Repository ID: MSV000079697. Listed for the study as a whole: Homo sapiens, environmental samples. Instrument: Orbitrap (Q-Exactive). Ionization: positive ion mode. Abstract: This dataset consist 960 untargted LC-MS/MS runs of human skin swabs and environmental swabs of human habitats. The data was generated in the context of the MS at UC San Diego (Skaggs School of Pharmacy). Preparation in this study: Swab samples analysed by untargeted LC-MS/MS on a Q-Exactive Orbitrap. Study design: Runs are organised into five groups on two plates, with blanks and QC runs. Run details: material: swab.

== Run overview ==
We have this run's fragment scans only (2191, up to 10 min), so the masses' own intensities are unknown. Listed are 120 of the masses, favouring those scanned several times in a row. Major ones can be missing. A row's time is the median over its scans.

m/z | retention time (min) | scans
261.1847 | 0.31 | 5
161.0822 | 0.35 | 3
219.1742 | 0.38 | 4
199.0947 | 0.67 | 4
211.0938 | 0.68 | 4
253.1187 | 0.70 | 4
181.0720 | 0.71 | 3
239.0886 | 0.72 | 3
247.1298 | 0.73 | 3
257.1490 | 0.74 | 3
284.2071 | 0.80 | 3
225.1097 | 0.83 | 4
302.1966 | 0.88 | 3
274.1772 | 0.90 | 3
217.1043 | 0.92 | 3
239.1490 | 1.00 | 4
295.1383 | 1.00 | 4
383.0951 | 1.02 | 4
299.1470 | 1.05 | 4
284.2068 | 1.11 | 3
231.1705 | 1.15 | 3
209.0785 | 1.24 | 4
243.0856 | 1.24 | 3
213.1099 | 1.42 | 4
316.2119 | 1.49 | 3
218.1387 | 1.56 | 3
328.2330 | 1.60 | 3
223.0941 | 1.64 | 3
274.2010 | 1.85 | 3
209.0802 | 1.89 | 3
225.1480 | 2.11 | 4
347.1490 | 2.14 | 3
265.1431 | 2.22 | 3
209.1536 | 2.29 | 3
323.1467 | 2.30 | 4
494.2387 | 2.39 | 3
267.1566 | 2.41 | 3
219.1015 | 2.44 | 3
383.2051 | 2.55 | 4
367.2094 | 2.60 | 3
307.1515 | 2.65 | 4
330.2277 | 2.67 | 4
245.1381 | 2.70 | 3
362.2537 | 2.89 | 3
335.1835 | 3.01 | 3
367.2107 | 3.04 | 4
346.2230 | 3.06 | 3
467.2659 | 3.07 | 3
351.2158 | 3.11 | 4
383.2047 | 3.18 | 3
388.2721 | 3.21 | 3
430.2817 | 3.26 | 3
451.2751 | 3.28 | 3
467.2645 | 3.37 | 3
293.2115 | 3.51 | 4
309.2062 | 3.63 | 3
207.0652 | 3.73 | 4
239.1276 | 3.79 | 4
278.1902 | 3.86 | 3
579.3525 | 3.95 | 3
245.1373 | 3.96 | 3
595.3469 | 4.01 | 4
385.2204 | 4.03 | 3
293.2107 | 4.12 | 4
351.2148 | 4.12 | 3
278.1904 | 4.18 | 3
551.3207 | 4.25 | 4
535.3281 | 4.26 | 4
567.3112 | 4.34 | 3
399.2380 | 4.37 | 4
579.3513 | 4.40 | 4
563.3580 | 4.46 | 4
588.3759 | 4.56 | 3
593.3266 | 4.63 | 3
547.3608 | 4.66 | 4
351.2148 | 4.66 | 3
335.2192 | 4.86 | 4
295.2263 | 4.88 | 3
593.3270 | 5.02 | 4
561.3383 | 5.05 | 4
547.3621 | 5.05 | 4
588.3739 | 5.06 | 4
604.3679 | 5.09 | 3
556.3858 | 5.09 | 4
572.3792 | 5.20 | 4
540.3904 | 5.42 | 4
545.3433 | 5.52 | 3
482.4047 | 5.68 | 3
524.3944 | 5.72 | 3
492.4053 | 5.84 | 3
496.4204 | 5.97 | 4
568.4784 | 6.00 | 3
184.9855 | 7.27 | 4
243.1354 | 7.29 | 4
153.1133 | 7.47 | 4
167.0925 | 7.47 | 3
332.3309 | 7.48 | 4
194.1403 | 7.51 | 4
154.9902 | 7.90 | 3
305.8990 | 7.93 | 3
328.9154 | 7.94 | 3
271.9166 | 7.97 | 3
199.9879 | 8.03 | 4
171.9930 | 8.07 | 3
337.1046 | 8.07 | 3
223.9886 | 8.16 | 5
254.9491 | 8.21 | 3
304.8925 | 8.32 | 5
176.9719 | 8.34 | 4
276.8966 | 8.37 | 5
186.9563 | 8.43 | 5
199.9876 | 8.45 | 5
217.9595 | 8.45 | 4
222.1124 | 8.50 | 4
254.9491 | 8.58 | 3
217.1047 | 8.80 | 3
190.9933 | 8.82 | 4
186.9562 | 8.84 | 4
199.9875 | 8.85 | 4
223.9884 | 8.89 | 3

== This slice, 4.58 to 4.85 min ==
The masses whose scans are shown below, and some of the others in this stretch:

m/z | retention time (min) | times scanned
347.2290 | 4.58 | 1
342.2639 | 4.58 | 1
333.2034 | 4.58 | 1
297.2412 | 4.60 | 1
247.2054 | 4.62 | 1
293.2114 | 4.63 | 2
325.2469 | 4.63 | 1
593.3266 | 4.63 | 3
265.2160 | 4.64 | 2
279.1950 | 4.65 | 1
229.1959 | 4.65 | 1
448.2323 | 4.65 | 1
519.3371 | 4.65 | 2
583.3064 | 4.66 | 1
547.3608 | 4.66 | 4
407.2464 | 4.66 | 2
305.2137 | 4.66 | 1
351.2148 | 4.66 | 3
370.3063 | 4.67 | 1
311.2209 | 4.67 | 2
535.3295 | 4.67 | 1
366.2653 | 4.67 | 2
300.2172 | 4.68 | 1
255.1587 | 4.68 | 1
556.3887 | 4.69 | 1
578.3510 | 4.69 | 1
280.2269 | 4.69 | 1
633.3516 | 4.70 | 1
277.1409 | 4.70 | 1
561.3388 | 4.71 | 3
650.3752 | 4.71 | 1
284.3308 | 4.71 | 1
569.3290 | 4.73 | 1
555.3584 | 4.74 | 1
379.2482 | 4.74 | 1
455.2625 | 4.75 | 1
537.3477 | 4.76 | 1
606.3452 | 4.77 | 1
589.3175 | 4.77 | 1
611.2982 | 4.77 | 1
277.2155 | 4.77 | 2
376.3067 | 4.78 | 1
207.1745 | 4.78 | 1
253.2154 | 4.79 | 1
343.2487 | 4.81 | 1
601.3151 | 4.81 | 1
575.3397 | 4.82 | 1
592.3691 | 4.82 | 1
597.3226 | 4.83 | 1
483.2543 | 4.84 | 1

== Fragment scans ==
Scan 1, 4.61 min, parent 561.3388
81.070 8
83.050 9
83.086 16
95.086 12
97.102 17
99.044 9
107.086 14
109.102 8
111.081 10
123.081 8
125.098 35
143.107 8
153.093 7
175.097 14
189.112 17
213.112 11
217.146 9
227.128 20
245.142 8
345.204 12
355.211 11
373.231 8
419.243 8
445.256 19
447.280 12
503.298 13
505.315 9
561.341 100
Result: Ion formula probably C30H50NaO8+. A better scan would help confirm this. Confidence 0.71.
Assigned peaks:
  m/z 81.070 C6H9+
  m/z 83.050 C5H7O+
  m/z 83.086 C6H11+
  m/z 95.086 C7H11+
  m/z 97.102 C7H13+
  m/z 99.044 C5H7O2+
  m/z 107.086 C8H11+
  m/z 109.102 C8H13+
  m/z 111.081 C7H11O+
  m/z 143.107 C8H15O2+
  m/z 175.097 C8H15O4+
  m/z 189.112 C9H17O4+
  m/z 213.112 C11H17O4+
  m/z 227.128 C12H19O4+
  m/z 345.204 C19H30NaO4+
  m/z 355.211 C19H31O6+
  m/z 419.243 C24H35O6+
  m/z 445.256 C24H38NaO6+
  m/z 503.298 C27H44NaO7+
  m/z 561.341 C30H50NaO8+ precursor

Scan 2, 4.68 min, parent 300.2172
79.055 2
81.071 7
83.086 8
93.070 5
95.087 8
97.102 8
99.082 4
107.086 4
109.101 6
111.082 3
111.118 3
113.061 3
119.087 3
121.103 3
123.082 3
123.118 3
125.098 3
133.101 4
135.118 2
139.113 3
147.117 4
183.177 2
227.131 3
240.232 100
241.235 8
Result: Ion formula probably C16H30NO4+. Confidence 0.81.
Assigned peaks:
  m/z 81.071 C6H9+
  m/z 83.086 C6H11+
  m/z 93.070 C7H9+
  m/z 97.102 C7H13+
  m/z 107.086 C8H11+
  m/z 109.101 C8H13+

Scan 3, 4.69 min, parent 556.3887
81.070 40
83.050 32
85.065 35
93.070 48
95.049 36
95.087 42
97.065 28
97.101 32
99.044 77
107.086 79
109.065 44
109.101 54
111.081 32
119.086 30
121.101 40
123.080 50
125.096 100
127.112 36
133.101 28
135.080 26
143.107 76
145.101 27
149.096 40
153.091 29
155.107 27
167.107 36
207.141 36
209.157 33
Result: Fragments with one fitting formula: 155.107 C9H15O2+, 149.096 C10H13O+, 145.101 C11H13+, 143.107 C8H15O2+, 135.080 C9H11O+, 133.101 C10H13+, 127.112 C8H15O+, 119.086 C9H11+, 111.081 C7H11O+, 109.101 C8H13+, 109.065 C7H9O+, 107.086 C8H11+, 99.044 C5H7O2+, 97.101 C7H13+, 97.065 C6H9O+, 95.049 C6H7O+, 93.070 C7H9+, 85.065 C5H9O+, 83.050 C5H7O+, 81.070 C6H9+.

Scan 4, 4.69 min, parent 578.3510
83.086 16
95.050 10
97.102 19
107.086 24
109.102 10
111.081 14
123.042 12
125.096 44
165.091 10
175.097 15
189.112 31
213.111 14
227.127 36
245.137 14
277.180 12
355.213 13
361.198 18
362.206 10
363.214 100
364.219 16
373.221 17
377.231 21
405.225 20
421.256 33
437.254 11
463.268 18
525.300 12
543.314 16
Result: Ion formula probably C28H52NO11+. A better scan would help confirm this. Confidence 0.78.
Assigned peaks:
  m/z 83.086 C6H11+
  m/z 95.050 C6H7O+
  m/z 97.102 C7H13+
  m/z 107.086 C8H11+
  m/z 109.102 C8H13+
  m/z 111.081 C7H11O+
  m/z 165.091 C10H13O2+
  m/z 175.097 C8H15O4+
  m/z 189.112 C9H17O4+
  m/z 213.111 C11H17O4+
  m/z 227.127 C12H19O4+
  m/z 277.180 C17H25O3+
  m/z 355.213 C19H31O6+
  m/z 373.221 C19H33O7+
  m/z 463.268 C26H39O7+

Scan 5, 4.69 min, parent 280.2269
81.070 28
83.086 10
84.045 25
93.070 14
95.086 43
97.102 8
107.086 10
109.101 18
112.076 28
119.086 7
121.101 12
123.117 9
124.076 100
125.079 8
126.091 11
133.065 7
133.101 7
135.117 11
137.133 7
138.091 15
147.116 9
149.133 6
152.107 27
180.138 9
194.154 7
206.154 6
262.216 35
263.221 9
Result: Ion formula C17H30NO2+; adduct and structure open. Confidence 0.96.
Assigned peaks:
  m/z 81.070 C6H9+
  m/z 83.086 C6H11+
  m/z 84.045 C4H6NO+
  m/z 93.070 C7H9+
  m/z 95.086 C7H11+
  m/z 97.102 C7H13+
  m/z 107.086 C8H11+
  m/z 109.101 C8H13+
  m/z 112.076 C6H10NO+
  m/z 119.086 C9H11+
  m/z 123.117 C9H15+
  m/z 124.076 C7H10NO+
  m/z 126.091 C7H12NO+
  m/z 133.065 C9H9O+
  m/z 133.101 C10H13+
  m/z 135.117 C10H15+
  m/z 137.133 C10H17+
  m/z 138.091 C8H12NO+
  m/z 147.116 C11H15+
  m/z 149.133 C11H17+
  m/z 152.107 C9H14NO+
  m/z 180.138 C11H18NO+
  m/z 194.154 C12H20NO+
  m/z 206.154 C13H20NO+
  m/z 262.216 C17H28NO+

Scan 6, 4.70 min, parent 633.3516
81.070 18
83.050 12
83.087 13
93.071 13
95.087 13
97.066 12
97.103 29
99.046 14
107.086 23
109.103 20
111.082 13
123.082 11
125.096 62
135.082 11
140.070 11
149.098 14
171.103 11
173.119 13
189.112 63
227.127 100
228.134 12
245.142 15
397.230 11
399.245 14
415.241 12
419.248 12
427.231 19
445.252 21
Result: Fragments with one fitting formula: 107.086 C8H11+, 81.070 C6H9+.

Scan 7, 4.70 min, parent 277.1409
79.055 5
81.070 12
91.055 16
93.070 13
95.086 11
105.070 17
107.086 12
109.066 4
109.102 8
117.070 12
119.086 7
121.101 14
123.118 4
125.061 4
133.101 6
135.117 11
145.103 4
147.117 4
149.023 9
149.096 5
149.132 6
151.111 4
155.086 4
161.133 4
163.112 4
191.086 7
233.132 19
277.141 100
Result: Fragments with one fitting formula: 163.112 C11H15O+, 161.133 C12H17+, 149.132 C11H17+, 149.096 C10H13O+, 147.117 C11H15+, 135.117 C10H15+, 133.101 C10H13+, 119.086 C9H11+, 109.102 C8H13+, 107.086 C8H11+, 105.070 C8H9+, 95.086 C7H11+, 93.070 C7H9+, 91.055 C7H7+, 81.070 C6H9+, 79.055 C6H7+. Often a marker: 91.055 (benzyl or tropylium); isomers are possible.

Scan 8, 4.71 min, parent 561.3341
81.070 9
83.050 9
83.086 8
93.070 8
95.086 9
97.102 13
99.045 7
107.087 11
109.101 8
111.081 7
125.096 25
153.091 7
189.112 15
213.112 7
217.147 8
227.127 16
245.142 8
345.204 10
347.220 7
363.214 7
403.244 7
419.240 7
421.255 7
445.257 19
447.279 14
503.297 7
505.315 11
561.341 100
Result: Fragments with one fitting formula: 111.081 C7H11O+, 109.101 C8H13+, 99.045 C5H7O2+, 97.102 C7H13+, 95.086 C7H11+, 93.070 C7H9+, 83.086 C6H11+, 83.050 C5H7O+, 81.070 C6H9+.

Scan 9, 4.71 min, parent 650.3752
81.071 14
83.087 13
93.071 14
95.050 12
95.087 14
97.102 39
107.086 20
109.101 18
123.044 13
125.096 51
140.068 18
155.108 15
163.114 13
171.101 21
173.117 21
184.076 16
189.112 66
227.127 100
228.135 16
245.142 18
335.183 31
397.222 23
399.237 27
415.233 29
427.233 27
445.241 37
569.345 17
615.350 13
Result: Ion formula probably C31H56NO13+.
Assigned peaks:
  m/z 97.102 C7H13+
  m/z 107.086 C8H11+
  m/z 109.101 C8H13+
  m/z 123.044 C7H7O2+
  m/z 171.101 C9H15O3+
  m/z 173.117 C9H17O3+
  m/z 184.076 C12H10NO+
  m/z 189.112 C9H17O4+
  m/z 227.127 C12H19O4+
  m/z 245.142 C15H19NO2+•
  m/z 397.222 C21H33O7+
  m/z 399.237 C21H35O7+
  m/z 415.233 C21H35O8+
  m/z 427.233 C22H35O8+
  m/z 445.241 C22H37O9+

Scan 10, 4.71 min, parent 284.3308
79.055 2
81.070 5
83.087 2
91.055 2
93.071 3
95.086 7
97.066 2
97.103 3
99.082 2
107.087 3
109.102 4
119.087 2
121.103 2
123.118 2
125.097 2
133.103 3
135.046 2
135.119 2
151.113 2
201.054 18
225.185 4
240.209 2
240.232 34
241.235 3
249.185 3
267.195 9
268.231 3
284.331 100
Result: Ion formula C19H42N+; adduct and structure open. A better scan would help confirm this.

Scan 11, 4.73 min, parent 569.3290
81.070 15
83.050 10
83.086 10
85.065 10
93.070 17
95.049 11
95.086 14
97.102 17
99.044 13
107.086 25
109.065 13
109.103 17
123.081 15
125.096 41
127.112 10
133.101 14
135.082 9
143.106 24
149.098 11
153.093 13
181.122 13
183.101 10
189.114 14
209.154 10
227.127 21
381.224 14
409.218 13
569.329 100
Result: Ion formula probably C28H50NaO10+.
Assigned peaks:
  m/z 81.070 C6H9+
  m/z 83.050 C5H7O+
  m/z 83.086 C6H11+
  m/z 85.065 C5H9O+
  m/z 93.070 C7H9+
  m/z 95.049 C6H7O+
  m/z 95.086 C7H11+
  m/z 97.102 C7H13+
  m/z 99.044 C5H7O2+
  m/z 107.086 C8H11+
  m/z 109.065 C7H9O+
  m/z 127.112 C8H15O+
  m/z 133.101 C10H13+
  m/z 143.106 C8H15O2+
  m/z 181.122 C11H17O2+
  m/z 183.101 C10H15O3+
  m/z 209.154 C13H21O2+
  m/z 227.127 C12H19O4+
  m/z 381.224 C19H34NaO6+
  m/z 569.329 C28H50NaO10+ precursor

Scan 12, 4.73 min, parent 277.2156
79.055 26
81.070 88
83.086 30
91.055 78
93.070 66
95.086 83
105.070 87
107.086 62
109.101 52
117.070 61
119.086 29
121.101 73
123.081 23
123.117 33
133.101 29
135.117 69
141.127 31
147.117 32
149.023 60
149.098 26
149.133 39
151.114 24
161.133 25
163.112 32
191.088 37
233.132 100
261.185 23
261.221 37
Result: Fragments with one fitting formula: 163.112 C11H15O+, 161.133 C12H17+, 149.133 C11H17+, 147.117 C11H15+, 141.127 C9H17O+, 135.117 C10H15+, 133.101 C10H13+, 123.117 C9H15+, 119.086 C9H11+, 117.070 C9H9+, 109.101 C8H13+, 107.086 C8H11+, 105.070 C8H9+, 95.086 C7H11+, 93.070 C7H9+, 91.055 C7H7+, 83.086 C6H11+, 81.070 C6H9+, 79.055 C6H7+. Often a marker: 91.055 (benzyl or tropylium); isomers are possible.

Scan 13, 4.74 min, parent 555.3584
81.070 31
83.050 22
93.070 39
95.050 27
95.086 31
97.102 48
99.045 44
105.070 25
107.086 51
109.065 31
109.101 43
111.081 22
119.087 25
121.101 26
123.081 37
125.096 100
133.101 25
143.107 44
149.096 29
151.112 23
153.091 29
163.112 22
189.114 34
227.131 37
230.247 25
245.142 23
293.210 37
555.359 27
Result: Fragments with one fitting formula: 163.112 C11H15O+, 151.112 C10H15O+, 149.096 C10H13O+, 143.107 C8H15O2+, 133.101 C10H13+, 111.081 C7H11O+, 109.101 C8H13+, 109.065 C7H9O+, 107.086 C8H11+, 105.070 C8H9+, 99.045 C5H7O2+, 97.102 C7H13+, 95.086 C7H11+, 95.050 C6H7O+, 93.070 C7H9+, 83.050 C5H7O+, 81.070 C6H9+. Ranked ion formulas (unconfirmed): C36H47N2O3+, score 0.44.

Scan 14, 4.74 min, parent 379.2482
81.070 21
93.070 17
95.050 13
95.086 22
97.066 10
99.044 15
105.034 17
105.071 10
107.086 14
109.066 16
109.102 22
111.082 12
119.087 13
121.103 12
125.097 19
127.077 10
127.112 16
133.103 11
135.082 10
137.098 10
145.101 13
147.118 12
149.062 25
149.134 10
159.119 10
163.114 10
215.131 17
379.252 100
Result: Fragments with one fitting formula: 145.101 C11H13+, 127.112 C8H15O+, 109.102 C8H13+, 107.086 C8H11+, 99.044 C5H7O2+, 95.086 C7H11+, 95.050 C6H7O+, 93.070 C7H9+, 81.070 C6H9+.

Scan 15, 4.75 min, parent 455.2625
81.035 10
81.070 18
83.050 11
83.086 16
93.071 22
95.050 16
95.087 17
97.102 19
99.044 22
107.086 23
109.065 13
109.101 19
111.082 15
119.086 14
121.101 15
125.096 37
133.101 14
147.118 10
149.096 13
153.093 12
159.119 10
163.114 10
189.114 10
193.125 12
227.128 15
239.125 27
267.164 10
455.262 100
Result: Ion formula probably C24H39O8+. A better scan would help confirm this.

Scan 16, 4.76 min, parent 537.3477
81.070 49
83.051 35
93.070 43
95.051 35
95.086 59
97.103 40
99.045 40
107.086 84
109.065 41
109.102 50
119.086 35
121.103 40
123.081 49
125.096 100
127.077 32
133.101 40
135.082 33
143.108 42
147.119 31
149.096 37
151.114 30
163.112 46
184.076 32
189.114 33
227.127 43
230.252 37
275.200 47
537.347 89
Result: Fragments with one fitting formula: 163.112 C11H15O+, 149.096 C10H13O+, 133.101 C10H13+, 119.086 C9H11+, 109.102 C8H13+, 109.065 C7H9O+, 107.086 C8H11+, 99.045 C5H7O2+, 95.086 C7H11+, 93.070 C7H9+, 81.070 C6H9+.

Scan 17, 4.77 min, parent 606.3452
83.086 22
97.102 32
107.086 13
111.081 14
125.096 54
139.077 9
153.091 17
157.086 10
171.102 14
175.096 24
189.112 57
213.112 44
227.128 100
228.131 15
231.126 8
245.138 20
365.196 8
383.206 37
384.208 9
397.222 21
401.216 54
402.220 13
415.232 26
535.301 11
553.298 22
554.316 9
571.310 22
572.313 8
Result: Ion formula probably C29H52NO12+.
Assigned peaks:
  m/z 83.086 C6H11+
  m/z 97.102 C7H13+
  m/z 107.086 C8H11+
  m/z 111.081 C7H11O+
  m/z 153.091 C9H13O2+
  m/z 157.086 C8H13O3+
  m/z 171.102 C9H15O3+
  m/z 175.096 C8H15O4+
  m/z 189.112 C9H17O4+
  m/z 213.112 C11H17O4+
  m/z 227.128 C12H19O4+
  m/z 245.138 C12H21O5+
  m/z 383.206 C20H31O7+
  m/z 397.222 C21H33O7+
  m/z 401.216 C20H33O8+
  m/z 415.232 C21H35O8+
  m/z 554.316 C25H48NO12+
  m/z 571.310 C29H47O11+

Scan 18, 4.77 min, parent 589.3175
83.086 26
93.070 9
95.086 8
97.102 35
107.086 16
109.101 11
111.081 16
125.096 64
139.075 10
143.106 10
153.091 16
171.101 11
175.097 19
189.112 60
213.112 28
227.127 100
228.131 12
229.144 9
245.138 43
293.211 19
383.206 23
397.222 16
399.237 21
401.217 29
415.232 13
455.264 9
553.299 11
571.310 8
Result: Fragments with one fitting formula: 143.106 C8H15O2+, 111.081 C7H11O+, 109.101 C8H13+, 107.086 C8H11+, 97.102 C7H13+, 95.086 C7H11+, 93.070 C7H9+, 83.086 C6H11+.

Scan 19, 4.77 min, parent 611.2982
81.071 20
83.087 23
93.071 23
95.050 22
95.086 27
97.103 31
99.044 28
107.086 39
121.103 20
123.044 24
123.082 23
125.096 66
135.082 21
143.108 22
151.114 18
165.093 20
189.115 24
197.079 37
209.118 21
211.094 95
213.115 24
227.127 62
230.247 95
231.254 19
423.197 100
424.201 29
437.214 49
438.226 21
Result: Fragments with one fitting formula: 107.086 C8H11+, 99.044 C5H7O2+, 95.086 C7H11+.

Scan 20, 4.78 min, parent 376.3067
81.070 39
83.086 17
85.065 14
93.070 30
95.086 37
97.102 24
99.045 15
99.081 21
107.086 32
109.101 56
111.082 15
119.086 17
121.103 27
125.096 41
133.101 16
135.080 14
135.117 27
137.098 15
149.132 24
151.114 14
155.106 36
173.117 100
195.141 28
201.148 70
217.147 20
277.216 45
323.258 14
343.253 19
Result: C20H42NO5+; most likely C20H38O5 as [M+NH4]+. No structure assigned. Confidence 0.89.
Assigned peaks:
  m/z 81.070 C6H9+
  m/z 83.086 C6H11+
  m/z 85.065 C5H9O+
  m/z 93.070 C7H9+
  m/z 95.086 C7H11+
  m/z 97.102 C7H13+
  m/z 99.045 C5H7O2+
  m/z 99.081 C6H11O+
  m/z 107.086 C8H11+
  m/z 109.101 C8H13+
  m/z 119.086 C9H11+
  m/z 133.101 C10H13+
  m/z 135.080 C9H11O+
  m/z 135.117 C10H15+
  m/z 149.132 C11H17+
  m/z 155.106 C9H15O2+
  m/z 173.117 C9H17O3+
  m/z 201.148 C11H21O3+
  m/z 277.216 C18H29O2+
  m/z 323.258 C20H35O3+

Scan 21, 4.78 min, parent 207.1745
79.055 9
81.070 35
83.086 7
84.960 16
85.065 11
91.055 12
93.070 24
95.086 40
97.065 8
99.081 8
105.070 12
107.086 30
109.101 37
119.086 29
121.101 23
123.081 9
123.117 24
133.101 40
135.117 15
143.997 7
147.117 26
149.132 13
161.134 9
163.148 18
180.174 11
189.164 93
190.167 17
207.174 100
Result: Ion formula C14H23O+; adduct and structure open. Confidence 1.00.
Assigned peaks:
  m/z 79.055 C6H7+
  m/z 81.070 C6H9+
  m/z 83.086 C6H11+
  m/z 85.065 C5H9O+
  m/z 91.055 C7H7+
  m/z 93.070 C7H9+
  m/z 95.086 C7H11+
  m/z 97.065 C6H9O+
  m/z 99.081 C6H11O+
  m/z 105.070 C8H9+
  m/z 107.086 C8H11+
  m/z 109.101 C8H13+
  m/z 119.086 C9H11+
  m/z 123.117 C9H15+
  m/z 133.101 C10H13+
  m/z 135.117 C10H15+
  m/z 147.117 C11H15+
  m/z 149.132 C11H17+
  m/z 163.148 C12H19+
  m/z 189.164 C14H21+
  m/z 207.174 C14H23O+ precursor

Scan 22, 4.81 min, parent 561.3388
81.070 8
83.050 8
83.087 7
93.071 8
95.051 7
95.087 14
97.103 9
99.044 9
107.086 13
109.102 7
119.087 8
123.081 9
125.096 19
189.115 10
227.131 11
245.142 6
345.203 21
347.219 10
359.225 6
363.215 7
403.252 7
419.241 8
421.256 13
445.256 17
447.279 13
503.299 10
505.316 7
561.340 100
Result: C30H50NaO8+; most likely C30H50O8 as [M+Na]+. No structure assigned.

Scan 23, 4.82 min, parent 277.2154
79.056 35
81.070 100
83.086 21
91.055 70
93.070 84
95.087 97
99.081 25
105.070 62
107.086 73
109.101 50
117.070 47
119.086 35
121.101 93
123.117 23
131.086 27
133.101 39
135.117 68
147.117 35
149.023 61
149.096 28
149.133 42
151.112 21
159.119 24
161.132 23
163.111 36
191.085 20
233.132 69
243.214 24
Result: Fragments with one fitting formula: 161.132 C12H17+, 151.112 C10H15O+, 149.133 C11H17+, 149.096 C10H13O+, 147.117 C11H15+, 135.117 C10H15+, 133.101 C10H13+, 131.086 C10H11+, 123.117 C9H15+, 119.086 C9H11+, 117.070 C9H9+, 109.101 C8H13+, 107.086 C8H11+, 105.070 C8H9+, 99.081 C6H11O+, 93.070 C7H9+, 91.055 C7H7+, 81.070 C6H9+. Often a marker: 91.055 (benzyl or tropylium); isomers are possible.

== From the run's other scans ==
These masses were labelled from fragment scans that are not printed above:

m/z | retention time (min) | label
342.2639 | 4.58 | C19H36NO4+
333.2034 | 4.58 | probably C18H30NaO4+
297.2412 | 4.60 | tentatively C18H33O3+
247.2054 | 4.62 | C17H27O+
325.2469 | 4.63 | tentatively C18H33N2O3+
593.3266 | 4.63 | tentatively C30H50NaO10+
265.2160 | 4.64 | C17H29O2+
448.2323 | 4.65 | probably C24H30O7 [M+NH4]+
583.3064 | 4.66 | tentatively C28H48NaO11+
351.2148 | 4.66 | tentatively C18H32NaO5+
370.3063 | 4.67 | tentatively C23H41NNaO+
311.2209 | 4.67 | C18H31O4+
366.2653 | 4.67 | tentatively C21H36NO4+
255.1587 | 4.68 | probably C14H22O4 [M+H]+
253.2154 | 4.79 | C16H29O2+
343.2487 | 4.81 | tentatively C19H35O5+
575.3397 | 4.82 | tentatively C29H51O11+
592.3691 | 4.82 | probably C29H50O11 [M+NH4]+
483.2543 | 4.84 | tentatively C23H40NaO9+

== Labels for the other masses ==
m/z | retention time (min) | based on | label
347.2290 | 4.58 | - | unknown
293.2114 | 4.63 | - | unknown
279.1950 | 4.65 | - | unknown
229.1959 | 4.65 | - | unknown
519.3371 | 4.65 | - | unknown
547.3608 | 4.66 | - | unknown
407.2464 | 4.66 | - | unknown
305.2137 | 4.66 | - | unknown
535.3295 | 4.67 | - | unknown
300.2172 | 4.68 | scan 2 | tentatively C16H30NO4+
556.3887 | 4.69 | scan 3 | unknown
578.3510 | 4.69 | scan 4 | tentatively C28H52NO11+
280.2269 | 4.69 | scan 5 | C17H30NO2+
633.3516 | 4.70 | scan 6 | unknown
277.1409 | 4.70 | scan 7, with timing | probably [M+Na]+ of the molecule that gives 255.1587 (C14H22O4)
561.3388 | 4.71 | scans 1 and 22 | probably C30H50O8 [M+Na]+
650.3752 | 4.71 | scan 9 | tentatively C31H56NO13+
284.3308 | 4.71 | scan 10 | probably C19H42N+
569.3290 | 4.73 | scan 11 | tentatively C28H50NaO10+
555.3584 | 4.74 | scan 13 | unknown
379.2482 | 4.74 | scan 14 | unknown
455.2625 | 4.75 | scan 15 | tentatively C24H39O8+
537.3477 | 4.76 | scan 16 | unknown
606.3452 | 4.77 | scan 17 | tentatively C29H52NO12+
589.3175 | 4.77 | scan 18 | unknown
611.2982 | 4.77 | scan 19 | unknown
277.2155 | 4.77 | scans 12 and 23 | unknown
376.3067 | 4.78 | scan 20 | probably C20H38O5 [M+NH4]+
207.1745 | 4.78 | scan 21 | C14H23O+
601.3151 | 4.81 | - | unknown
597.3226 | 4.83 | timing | probably [M+Na]+ of the molecule that gives 592.3691 (C29H50O11)

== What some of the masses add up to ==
- At 4.68 min, 2 masses probably come from one molecule, C14H22O4: 255.1587 [M+H]+ and 277.1409 [M+Na]+.
- At 4.82 min, 2 masses probably come from one molecule, C29H50O11: 592.3691 [M+NH4]+ and 597.3226 [M+Na]+.